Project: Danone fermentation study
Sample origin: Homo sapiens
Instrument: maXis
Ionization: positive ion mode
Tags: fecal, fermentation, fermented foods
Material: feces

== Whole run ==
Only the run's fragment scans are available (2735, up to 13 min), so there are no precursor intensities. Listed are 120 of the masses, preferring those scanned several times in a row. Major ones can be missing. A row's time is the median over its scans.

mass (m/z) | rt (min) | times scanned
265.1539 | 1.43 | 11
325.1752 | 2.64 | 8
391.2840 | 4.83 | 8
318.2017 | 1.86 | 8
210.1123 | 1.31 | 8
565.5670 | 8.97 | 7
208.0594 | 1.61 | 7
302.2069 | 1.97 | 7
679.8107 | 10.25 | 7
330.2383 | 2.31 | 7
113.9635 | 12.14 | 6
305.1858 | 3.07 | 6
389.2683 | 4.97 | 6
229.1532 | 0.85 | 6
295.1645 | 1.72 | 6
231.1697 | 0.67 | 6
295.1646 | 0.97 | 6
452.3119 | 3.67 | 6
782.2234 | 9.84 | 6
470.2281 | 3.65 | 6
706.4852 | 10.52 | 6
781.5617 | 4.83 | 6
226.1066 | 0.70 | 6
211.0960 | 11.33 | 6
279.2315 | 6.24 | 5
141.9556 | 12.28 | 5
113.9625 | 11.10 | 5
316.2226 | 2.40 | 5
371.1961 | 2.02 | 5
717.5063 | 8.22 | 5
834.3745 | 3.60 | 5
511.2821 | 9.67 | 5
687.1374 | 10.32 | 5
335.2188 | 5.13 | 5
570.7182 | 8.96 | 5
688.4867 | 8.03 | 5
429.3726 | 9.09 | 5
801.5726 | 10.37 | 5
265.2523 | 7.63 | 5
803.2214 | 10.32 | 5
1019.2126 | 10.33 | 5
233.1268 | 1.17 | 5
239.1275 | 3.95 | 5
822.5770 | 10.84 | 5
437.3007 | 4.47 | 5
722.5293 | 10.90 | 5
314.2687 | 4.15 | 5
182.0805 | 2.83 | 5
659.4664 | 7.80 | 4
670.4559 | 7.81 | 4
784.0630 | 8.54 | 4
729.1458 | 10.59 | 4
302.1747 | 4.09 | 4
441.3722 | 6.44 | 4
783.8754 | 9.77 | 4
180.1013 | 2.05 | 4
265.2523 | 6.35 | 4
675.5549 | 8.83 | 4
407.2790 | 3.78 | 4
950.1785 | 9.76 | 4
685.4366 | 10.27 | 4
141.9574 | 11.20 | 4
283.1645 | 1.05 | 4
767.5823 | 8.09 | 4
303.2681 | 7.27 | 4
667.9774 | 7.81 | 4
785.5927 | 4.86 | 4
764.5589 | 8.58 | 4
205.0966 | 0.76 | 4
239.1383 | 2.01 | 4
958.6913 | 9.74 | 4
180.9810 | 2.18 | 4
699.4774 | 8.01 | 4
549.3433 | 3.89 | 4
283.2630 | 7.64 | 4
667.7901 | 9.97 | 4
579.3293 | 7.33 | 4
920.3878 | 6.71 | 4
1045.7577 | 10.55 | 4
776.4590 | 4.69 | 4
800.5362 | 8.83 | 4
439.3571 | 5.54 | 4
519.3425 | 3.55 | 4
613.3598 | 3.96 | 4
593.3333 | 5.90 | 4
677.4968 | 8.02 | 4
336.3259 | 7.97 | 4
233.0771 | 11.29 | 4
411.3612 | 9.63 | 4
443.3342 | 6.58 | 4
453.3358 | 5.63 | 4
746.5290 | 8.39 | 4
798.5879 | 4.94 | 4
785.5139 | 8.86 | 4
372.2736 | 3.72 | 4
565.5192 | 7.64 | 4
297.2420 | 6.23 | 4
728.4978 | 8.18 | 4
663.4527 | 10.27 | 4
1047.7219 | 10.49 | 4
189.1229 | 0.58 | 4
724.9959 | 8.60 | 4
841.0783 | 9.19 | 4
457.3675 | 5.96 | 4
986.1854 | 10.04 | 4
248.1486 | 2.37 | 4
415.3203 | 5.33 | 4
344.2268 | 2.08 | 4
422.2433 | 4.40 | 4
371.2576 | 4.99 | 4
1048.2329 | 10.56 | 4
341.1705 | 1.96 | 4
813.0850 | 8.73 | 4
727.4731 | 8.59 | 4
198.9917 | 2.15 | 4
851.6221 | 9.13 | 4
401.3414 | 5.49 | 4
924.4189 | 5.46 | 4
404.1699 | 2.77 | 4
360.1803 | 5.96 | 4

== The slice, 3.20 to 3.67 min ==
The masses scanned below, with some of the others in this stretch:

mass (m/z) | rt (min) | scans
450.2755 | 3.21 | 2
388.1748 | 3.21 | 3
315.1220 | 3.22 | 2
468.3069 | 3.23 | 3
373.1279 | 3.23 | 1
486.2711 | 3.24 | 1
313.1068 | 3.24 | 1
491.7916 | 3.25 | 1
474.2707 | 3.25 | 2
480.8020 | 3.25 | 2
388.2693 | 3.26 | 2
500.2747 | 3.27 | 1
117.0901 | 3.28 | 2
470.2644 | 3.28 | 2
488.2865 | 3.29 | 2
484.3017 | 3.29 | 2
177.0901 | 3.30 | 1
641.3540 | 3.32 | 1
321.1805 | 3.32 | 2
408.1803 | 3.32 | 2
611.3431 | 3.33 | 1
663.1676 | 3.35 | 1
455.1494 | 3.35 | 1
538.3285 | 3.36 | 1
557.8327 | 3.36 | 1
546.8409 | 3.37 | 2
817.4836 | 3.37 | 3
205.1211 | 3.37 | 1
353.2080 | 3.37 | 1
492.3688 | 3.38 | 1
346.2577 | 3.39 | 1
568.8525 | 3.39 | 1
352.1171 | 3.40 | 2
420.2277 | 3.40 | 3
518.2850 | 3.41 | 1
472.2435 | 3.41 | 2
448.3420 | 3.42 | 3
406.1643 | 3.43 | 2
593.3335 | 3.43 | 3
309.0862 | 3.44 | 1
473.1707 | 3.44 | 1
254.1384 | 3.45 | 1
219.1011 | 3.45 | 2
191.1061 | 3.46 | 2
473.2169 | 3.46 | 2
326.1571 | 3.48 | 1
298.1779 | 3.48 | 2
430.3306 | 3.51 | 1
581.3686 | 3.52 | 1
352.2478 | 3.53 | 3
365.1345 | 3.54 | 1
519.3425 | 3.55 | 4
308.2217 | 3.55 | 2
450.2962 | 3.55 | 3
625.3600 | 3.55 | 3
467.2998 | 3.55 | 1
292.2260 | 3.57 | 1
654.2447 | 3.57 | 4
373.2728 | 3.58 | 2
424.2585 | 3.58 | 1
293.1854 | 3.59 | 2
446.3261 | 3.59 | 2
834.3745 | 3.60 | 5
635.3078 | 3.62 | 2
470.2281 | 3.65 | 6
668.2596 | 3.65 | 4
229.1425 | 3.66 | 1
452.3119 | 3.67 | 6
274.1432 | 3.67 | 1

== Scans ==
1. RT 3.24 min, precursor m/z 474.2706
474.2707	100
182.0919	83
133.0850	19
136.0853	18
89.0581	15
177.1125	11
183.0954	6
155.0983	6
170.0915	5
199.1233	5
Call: By mass alone: 170.0915 C7H12N3O2+, 133.0850 C6H13O3+.

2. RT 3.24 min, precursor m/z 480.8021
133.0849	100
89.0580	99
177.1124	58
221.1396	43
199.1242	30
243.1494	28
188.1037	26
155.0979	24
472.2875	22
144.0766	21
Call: By mass alone: 133.0849 C6H13O3+.

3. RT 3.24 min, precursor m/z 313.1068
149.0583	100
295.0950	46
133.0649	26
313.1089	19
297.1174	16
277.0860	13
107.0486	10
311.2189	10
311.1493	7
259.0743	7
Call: The ion is C18H17O5+.
Peak assignments: 313.1089: C18H17O5+ (precursor) | 295.0950: C18H15O4+ | 259.0743: C18H11O2+ | 149.0583: C9H9O2+ | 133.0649: C9H9O+ | 107.0486: C7H7O+

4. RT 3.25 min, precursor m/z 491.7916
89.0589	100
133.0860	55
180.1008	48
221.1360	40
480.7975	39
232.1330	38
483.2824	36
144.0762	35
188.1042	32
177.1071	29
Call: By mass alone: 144.0762 C5H10N3O2+, 89.0589 C4H9O2+.

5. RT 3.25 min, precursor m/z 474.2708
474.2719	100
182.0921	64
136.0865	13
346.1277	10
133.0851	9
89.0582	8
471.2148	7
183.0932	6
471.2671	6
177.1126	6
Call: By mass alone: 136.0865 C7H10N3+, 133.0851 C6H13O3+.

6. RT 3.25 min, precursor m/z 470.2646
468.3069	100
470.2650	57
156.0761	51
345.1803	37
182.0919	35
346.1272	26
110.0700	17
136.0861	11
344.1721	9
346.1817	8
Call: Best ion formula, uncertain: C26H36N3O5+. A better scan would help confirm this.
Peak assignments: 470.2650: C26H36N3O5+ (precursor) | 345.1803: C19H25N2O4+ | 182.0919: C8H12N3O2+ | 156.0761: C6H10N3O2+ | 136.0861: C7H10N3+ | 110.0700: C5H8N3+

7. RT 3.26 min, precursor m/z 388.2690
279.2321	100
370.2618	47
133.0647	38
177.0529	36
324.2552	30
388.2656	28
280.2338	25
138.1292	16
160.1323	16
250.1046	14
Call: By mass alone: 160.1323 C8H18NO2+.

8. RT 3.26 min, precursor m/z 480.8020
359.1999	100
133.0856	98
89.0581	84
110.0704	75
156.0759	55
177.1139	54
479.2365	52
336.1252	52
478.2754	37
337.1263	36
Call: By mass alone: 156.0759 C6H10N3O2+, 133.0856 C6H13O3+, 110.0704 C5H8N3+.

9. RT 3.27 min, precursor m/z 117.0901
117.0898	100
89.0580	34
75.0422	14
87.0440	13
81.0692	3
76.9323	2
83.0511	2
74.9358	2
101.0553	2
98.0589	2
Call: Losses from the precursor: C2H4 to 89.0580, C3H6 to 75.0422. By mass alone: 87.0440 C4H7O2+.

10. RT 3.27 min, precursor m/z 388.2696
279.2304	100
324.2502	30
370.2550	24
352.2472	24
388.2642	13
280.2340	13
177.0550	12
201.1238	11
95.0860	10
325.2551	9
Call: Losses from the precursor: 2 H2O to 352.2472. Tentative formulas, best first: C20H38NO6+ 0.21.

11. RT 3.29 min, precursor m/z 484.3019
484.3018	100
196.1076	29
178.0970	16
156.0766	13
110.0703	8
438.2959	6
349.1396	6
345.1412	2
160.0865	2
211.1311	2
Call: Losses from the precursor: CH2O2 to 438.2959. By mass alone: 110.0703 C5H8N3+.

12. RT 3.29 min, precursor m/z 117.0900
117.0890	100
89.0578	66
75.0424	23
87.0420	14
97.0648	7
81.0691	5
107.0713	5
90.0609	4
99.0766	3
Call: Losses from the precursor: C2H4 to 89.0578, C3H6 to 75.0424.

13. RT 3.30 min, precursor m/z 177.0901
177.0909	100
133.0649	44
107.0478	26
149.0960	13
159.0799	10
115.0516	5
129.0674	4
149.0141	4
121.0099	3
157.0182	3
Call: The ion is C11H13O2+. A better scan would help confirm this.
Peak assignments: 177.0909: C11H13O2+ (precursor) | 159.0799: C11H11O+ | 149.0960: C10H13O+ | 133.0649: C9H9O+ | 107.0478: C7H7O+
Chance of each structure for C11H12O2 [M+H]+: 3-oxo-5-propan-2-ylcyclohepta-1,4,6-triene-1-carbaldehyde, CC(C)c1ccc(C=O)cc(=O)c1, p=0.13 | 4-hydroxy-6,7,8,9-tetrahydrobenzo[7]annulen-5-one, O=C1CCCCc2cccc(O)c21, p=0.03 | not listed, p=0.84

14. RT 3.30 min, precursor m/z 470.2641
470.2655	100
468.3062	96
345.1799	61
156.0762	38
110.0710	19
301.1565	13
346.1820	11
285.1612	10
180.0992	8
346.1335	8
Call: By mass alone: 156.0762 C6H10N3O2+, 110.0710 C5H8N3+.

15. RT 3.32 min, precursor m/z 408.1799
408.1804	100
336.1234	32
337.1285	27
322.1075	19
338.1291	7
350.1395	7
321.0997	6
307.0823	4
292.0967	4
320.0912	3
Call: Likely formula C24H25NO5 ([M+H]+, ion C24H26NO5+).

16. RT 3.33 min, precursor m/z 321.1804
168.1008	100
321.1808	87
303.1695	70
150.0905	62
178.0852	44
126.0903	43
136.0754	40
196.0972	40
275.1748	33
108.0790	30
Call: The ion is C17H25N2O4+.
Peak assignments: 321.1808: C17H25N2O4+ (precursor) | 303.1695: C17H23N2O3+ | 275.1748: C16H23N2O2+ | 178.0852: C10H12NO2+ | 168.1008: C9H14NO2+ | 150.0905: C9H12NO+ | 136.0754: C8H10NO+ | 126.0903: C7H12NO+

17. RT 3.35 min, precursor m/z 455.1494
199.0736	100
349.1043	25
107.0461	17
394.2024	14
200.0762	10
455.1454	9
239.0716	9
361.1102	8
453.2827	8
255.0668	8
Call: Likely formula C28H22O6 ([M+H]+, ion C28H23O6+).
Peak assignments: 455.1454: C28H23O6+ (precursor) | 349.1043: C21H17O5+ | 199.0736: C13H11O2+
Chance of each structure for C28H22O6 [M+H]+: delta-viniferin, Oc1ccc(C2Oc3ccc(C=Cc4cc(O)cc(O)c4)cc3C2c2cc(O)cc(O)c2)cc1, p=0.22 | epsilon-viniferin, Oc1ccc(C=Cc2cc(O)cc3c2C(c2cc(O)cc(O)c2)C(c2ccc(O)cc2)O3)cc1, p=0.10 | Oc1ccc(C=Cc2cc(O)cc3c2C(c2ccc(O)cc2O)C(c2ccc(O)cc2)O3)cc1, p=0.05 | not listed, p=0.63

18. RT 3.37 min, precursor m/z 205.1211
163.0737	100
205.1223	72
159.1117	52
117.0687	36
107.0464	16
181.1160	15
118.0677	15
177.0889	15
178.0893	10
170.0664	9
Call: Likely 2-Hydroxyibuprofen, CC(C(=O)O)c1ccc(CC(C)(C)O)cc1 (C13H18O3, [M+H-H2O]+). Class: Phenylpropanoic acids. A better scan would help confirm this.
Peak assignments: 205.1223: C13H17O2+ (precursor) | 163.0737: C10H11O2+ | 117.0687: C9H9+
Chance of each structure for C13H18O3 [M+H-H2O]+: 2-Hydroxyibuprofen, CC(C(=O)O)c1ccc(CC(C)(C)O)cc1, p=0.78 | not listed, p=0.22

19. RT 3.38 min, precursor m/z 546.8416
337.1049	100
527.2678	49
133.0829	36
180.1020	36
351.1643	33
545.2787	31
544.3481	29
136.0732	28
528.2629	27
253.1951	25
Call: Not annotated.

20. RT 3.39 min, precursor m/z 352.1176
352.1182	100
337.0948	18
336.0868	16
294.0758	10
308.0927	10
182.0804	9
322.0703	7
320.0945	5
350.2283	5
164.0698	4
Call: Likely formula C20H17NO5 ([M+H]+, ion C20H18NO5+).

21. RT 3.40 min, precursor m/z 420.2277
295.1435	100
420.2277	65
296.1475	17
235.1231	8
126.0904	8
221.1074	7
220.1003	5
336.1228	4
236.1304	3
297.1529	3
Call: Likely formula C25H29N3O3 ([M+H]+, ion C25H30N3O3+). A better scan would help confirm this.
Peak assignments: 420.2277: C25H30N3O3+ (precursor) | 295.1435: C18H19N2O2+ | 126.0904: C7H12NO+

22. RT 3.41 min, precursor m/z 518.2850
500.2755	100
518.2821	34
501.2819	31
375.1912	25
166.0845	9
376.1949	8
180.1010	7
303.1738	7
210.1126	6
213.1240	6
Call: Best ion formula, uncertain: C23H46NNaO8P+. This ion alone may not settle the call.

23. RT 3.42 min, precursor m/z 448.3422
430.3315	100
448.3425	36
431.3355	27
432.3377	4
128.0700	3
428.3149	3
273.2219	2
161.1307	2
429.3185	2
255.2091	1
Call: The ion is C27H46NO4+. A better scan would help confirm this.

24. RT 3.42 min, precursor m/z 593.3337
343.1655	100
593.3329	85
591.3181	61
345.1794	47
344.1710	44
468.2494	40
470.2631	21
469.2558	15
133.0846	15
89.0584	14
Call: Likely formula C33H44N4O6 ([M+H]+, ion C33H45N4O6+). Class: Tetrapyrroles and derivatives.
Peak assignments: 593.3329: C33H45N4O6+ (precursor) | 470.2631: C26H36N3O5+ | 469.2558: C28H37O6+ | 468.2494: C31H34NO3+ | 345.1794: C19H25N2O4+ | 343.1655: C22H21N3O+•
Chance of each structure for C33H44N4O6 [M+H]+: CCC1=C(C)C(=O)NC1CC1=NC(=Cc2[nH]c(CC3NC(=O)C(CC)C3C)c(C)c2CCC(=O)O)C(CCC(=O)O)=C1C (in silico), p=0.12 | CCC=C(C)C(Cc1[nH]c(C=C2N=C(CC3NC(=O)C(C)=C3CC)C(C)=C2CCC(=O)O)c(CCC(=O)O)c1C)NC=O, p=0.04 | not listed, p=0.84

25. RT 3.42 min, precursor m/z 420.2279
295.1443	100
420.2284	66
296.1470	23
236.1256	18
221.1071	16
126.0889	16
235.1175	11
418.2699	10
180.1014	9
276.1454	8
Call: Likely formula C25H29N3O3 ([M+H]+, ion C25H30N3O3+).

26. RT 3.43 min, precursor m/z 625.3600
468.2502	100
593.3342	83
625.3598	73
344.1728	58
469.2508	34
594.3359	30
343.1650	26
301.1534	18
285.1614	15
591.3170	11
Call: Likely formula C34H48N4O7 ([M+H]+, ion C34H49N4O7+). A better scan would help confirm this.
Peak assignments: 625.3598: C34H49N4O7+ (precursor) | 468.2502: C31H34NO3+ | 344.1728: C22H22N3O+ | 343.1650: C22H21N3O+• | 301.1534: C17H21N2O3+ | 285.1614: C22H21+

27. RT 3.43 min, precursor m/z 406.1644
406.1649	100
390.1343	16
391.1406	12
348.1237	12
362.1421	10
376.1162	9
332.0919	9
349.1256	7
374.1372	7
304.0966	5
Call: The ion is C24H24NO5+.

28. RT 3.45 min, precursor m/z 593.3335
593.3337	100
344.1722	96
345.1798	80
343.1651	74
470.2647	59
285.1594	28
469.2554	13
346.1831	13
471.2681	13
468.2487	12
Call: Likely formula C33H44N4O6 ([M+H]+, ion C33H45N4O6+). Class: Tetrapyrroles and derivatives.
Peak assignments: 593.3337: C33H45N4O6+ (precursor) | 469.2554: C28H37O6+ | 468.2487: C28H36O6+• | 345.1798: C19H25N2O4+ | 344.1722: C19H24N2O4+• | 343.1651: C22H21N3O+• | 285.1594: C17H21N2O2+
Chance of each structure for C33H44N4O6 [M+H]+: CCC1=C(C)C(=O)NC1CC1=NC(=Cc2[nH]c(CC3NC(=O)C(CC)C3C)c(C)c2CCC(=O)O)C(CCC(=O)O)=C1C (in silico), p=0.12 | CCC=C(C)C(Cc1[nH]c(C=C2N=C(CC3NC(=O)C(C)=C3CC)C(C)=C2CCC(=O)O)c(CCC(=O)O)c1C)NC=O, p=0.04 | not listed, p=0.84

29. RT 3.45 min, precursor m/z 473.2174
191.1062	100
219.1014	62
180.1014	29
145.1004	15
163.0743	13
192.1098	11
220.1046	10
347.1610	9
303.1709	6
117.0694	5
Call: The ion is C26H33O8+. Class: Phenylpropanoic acids.
Peak assignments: 347.1610: C23H23O3+ | 219.1014: C13H15O3+ | 191.1062: C12H15O2+ | 163.0743: C10H11O2+ | 145.1004: C11H13+ | 117.0694: C9H9+

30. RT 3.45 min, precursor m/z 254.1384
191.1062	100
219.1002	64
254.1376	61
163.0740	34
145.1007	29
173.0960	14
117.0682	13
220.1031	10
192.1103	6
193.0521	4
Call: Ibuprofen carboxy acid, CC(Cc1ccc(C(C)C(=O)O)cc1)C(=O)O; C13H16O4, [M+NH4]+. No standard was run. Class: Phenylpropanoic acids.
Peak assignments: 254.1376: C13H20NO4+ (precursor) | 219.1002: C13H15O3+ | 191.1062: C12H15O2+ | 173.0960: C12H13O+ | 163.0740: C10H11O2+ | 145.1007: C11H13+
Chance of each structure for C13H16O4 [M+NH4]+: Ibuprofen carboxy acid, CC(Cc1ccc(C(C)C(=O)O)cc1)C(=O)O, p=0.96 | not listed, p=0.04

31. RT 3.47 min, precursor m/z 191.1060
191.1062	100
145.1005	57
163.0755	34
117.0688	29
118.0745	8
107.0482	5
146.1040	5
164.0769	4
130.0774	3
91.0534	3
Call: The ion is C12H15O2+. May be an in-source fragment.
Peak assignments: 191.1062: C12H15O2+ (precursor) | 163.0755: C10H11O2+ | 145.1005: C11H13+ | 117.0688: C9H9+ | 107.0482: C7H7O+ | 91.0534: C7H7+

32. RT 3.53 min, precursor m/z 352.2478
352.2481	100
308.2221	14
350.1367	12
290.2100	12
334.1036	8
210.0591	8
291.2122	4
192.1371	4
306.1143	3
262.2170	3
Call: Best ion formula, uncertain: C20H34NO4+.

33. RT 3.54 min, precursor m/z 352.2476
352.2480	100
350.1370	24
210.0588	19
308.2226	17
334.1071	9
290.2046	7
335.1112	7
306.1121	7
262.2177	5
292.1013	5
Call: Best ion formula, uncertain: C20H34NO4+.

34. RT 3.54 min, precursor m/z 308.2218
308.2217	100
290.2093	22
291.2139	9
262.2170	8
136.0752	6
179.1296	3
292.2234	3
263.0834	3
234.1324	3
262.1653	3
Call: Likely formula C18H29NO3 ([M+H]+, ion C18H30NO3+).

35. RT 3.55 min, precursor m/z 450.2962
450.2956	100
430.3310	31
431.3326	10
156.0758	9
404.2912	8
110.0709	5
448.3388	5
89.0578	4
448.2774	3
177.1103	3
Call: By mass alone: 156.0758 C6H10N3O2+, 110.0709 C5H8N3+.

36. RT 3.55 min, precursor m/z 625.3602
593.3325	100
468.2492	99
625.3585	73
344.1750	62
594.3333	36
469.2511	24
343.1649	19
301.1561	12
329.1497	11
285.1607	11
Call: Likely formula C34H48N4O7 ([M+H]+, ion C34H49N4O7+).
Peak assignments: 625.3585: C34H49N4O7+ (precursor) | 593.3325: C33H45N4O6+ | 468.2492: C31H34NO3+ | 343.1649: C22H21N3O+• | 329.1497: C21H19N3O+•

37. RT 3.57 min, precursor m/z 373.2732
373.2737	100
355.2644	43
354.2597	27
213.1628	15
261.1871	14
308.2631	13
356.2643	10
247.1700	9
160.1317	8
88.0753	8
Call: The ion is C24H37O3+.

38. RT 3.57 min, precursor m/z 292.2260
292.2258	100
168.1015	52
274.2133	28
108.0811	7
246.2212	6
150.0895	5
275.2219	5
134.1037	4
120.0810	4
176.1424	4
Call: The ion is C18H30NO2+. A better scan would help confirm this.
Peak assignments: 292.2258: C18H30NO2+ (precursor) | 246.2212: C17H28N+ | 176.1424: C12H18N+ | 168.1015: C9H14NO2+ | 120.0810: C8H10N+ | 108.0811: C7H10N+

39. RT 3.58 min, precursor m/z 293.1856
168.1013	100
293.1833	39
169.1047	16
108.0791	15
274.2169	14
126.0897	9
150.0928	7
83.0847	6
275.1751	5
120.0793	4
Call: Likely formula C16H24N2O3 ([M+H]+, ion C16H25N2O3+). A better scan would help confirm this.
Peak assignments: 293.1833: C16H25N2O3+ (precursor) | 168.1013: C9H14NO2+ | 126.0897: C7H12NO+ | 120.0793: C8H10N+ | 83.0847: C6H11+

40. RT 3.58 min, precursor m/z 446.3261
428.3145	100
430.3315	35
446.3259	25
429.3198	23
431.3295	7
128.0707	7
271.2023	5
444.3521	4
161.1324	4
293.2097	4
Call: The ion is C27H44NO4+. Class: Steroids and steroid derivatives.
Peak assignments: 446.3259: C27H44NO4+ (precursor) | 428.3145: C27H42NO3+ | 293.2097: C18H29O3+ | 161.1324: C12H17+ | 128.0707: C6H10NO2+

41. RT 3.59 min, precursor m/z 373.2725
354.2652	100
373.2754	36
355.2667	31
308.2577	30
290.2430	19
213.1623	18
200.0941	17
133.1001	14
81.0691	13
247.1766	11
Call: The ion is C24H37O3+. A better scan would help confirm this. Some main peaks are unassigned, so the spectrum may be mixed.

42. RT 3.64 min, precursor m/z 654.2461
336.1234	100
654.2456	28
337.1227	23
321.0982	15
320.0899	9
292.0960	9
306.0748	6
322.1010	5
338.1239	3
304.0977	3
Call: Unassigned.

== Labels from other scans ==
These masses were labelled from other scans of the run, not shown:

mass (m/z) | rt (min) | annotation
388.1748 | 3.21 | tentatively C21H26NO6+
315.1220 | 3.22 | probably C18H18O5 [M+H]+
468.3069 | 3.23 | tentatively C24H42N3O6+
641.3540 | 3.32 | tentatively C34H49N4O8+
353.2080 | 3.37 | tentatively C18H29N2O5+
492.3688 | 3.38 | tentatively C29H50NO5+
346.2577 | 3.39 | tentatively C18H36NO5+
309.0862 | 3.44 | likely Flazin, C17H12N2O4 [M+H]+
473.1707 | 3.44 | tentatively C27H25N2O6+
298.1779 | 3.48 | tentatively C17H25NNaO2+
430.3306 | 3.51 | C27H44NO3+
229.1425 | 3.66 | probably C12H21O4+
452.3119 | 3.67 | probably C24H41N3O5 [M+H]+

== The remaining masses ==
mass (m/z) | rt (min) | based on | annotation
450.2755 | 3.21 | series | likely a PEG-type polymer or detergent, in a series with steps of C2H4O
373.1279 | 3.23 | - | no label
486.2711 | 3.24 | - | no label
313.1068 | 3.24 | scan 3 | C18H17O5+
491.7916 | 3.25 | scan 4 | no label
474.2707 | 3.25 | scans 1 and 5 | no label
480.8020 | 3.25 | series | likely a PEG-type polymer or detergent, in a series with steps of C2H4O
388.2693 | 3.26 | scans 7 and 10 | no label
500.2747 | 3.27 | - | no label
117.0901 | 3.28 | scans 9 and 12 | no label
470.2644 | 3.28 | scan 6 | tentatively C26H36N3O5+
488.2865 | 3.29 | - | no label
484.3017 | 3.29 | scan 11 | no label
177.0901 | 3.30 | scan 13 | probably C11H13O2+
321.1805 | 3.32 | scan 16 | C17H25N2O4+
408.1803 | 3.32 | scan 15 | probably C24H25NO5 [M+H]+
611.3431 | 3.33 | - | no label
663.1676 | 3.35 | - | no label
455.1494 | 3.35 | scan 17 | probably C28H22O6 [M+H]+
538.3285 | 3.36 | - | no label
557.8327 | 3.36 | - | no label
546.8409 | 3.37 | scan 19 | no label
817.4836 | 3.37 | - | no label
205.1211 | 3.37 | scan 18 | likely 2-Hydroxyibuprofen, C13H18O3 [M+H-H2O]+
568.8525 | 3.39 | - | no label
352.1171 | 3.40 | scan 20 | probably C20H17NO5 [M+H]+
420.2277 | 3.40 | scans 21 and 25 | probably C25H29N3O3 [M+H]+
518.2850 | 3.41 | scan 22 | tentatively C23H46NNaO8P+
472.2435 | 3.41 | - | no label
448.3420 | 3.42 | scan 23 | probably C27H46NO4+
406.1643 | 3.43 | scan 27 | probably C24H24NO5+
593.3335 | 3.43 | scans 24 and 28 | probably C33H44N4O6 [M+H]+
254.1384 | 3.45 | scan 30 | Ibuprofen carboxy acid, C13H16O4 [M+NH4]+
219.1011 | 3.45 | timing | probably [M+H-H2O]+ of the molecule that gives 254.1384 (Ibuprofen carboxy acid)
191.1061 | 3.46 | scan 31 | C12H15O2+
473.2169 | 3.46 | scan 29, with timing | probably [2M+H]+ of the molecule that gives 254.1384 (Ibuprofen carboxy acid)
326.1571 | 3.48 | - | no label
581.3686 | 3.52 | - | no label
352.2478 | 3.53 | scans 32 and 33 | tentatively C20H34NO4+
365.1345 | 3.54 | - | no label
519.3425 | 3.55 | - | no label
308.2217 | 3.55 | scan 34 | probably C18H29NO3 [M+H]+
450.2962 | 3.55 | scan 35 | no label
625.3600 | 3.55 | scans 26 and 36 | probably C34H48N4O7 [M+H]+
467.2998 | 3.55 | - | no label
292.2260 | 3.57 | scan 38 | probably C18H30NO2+
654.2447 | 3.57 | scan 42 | no label
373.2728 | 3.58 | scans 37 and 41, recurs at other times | probably C24H37O3+ (perhaps background, or a peak's tail)
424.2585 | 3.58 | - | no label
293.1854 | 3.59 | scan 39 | probably C16H24N2O3 [M+H]+
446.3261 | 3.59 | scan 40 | C27H44NO4+
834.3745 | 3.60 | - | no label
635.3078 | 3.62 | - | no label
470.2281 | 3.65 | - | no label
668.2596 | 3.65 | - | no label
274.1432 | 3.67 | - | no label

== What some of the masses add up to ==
- At 3.45 min, 3 masses probably come from one molecule, Ibuprofen carboxy acid (C13H16O4): 254.1384 [M+NH4]+, 219.1011 [M+H-H2O]+ and 473.2169 [2M+H]+.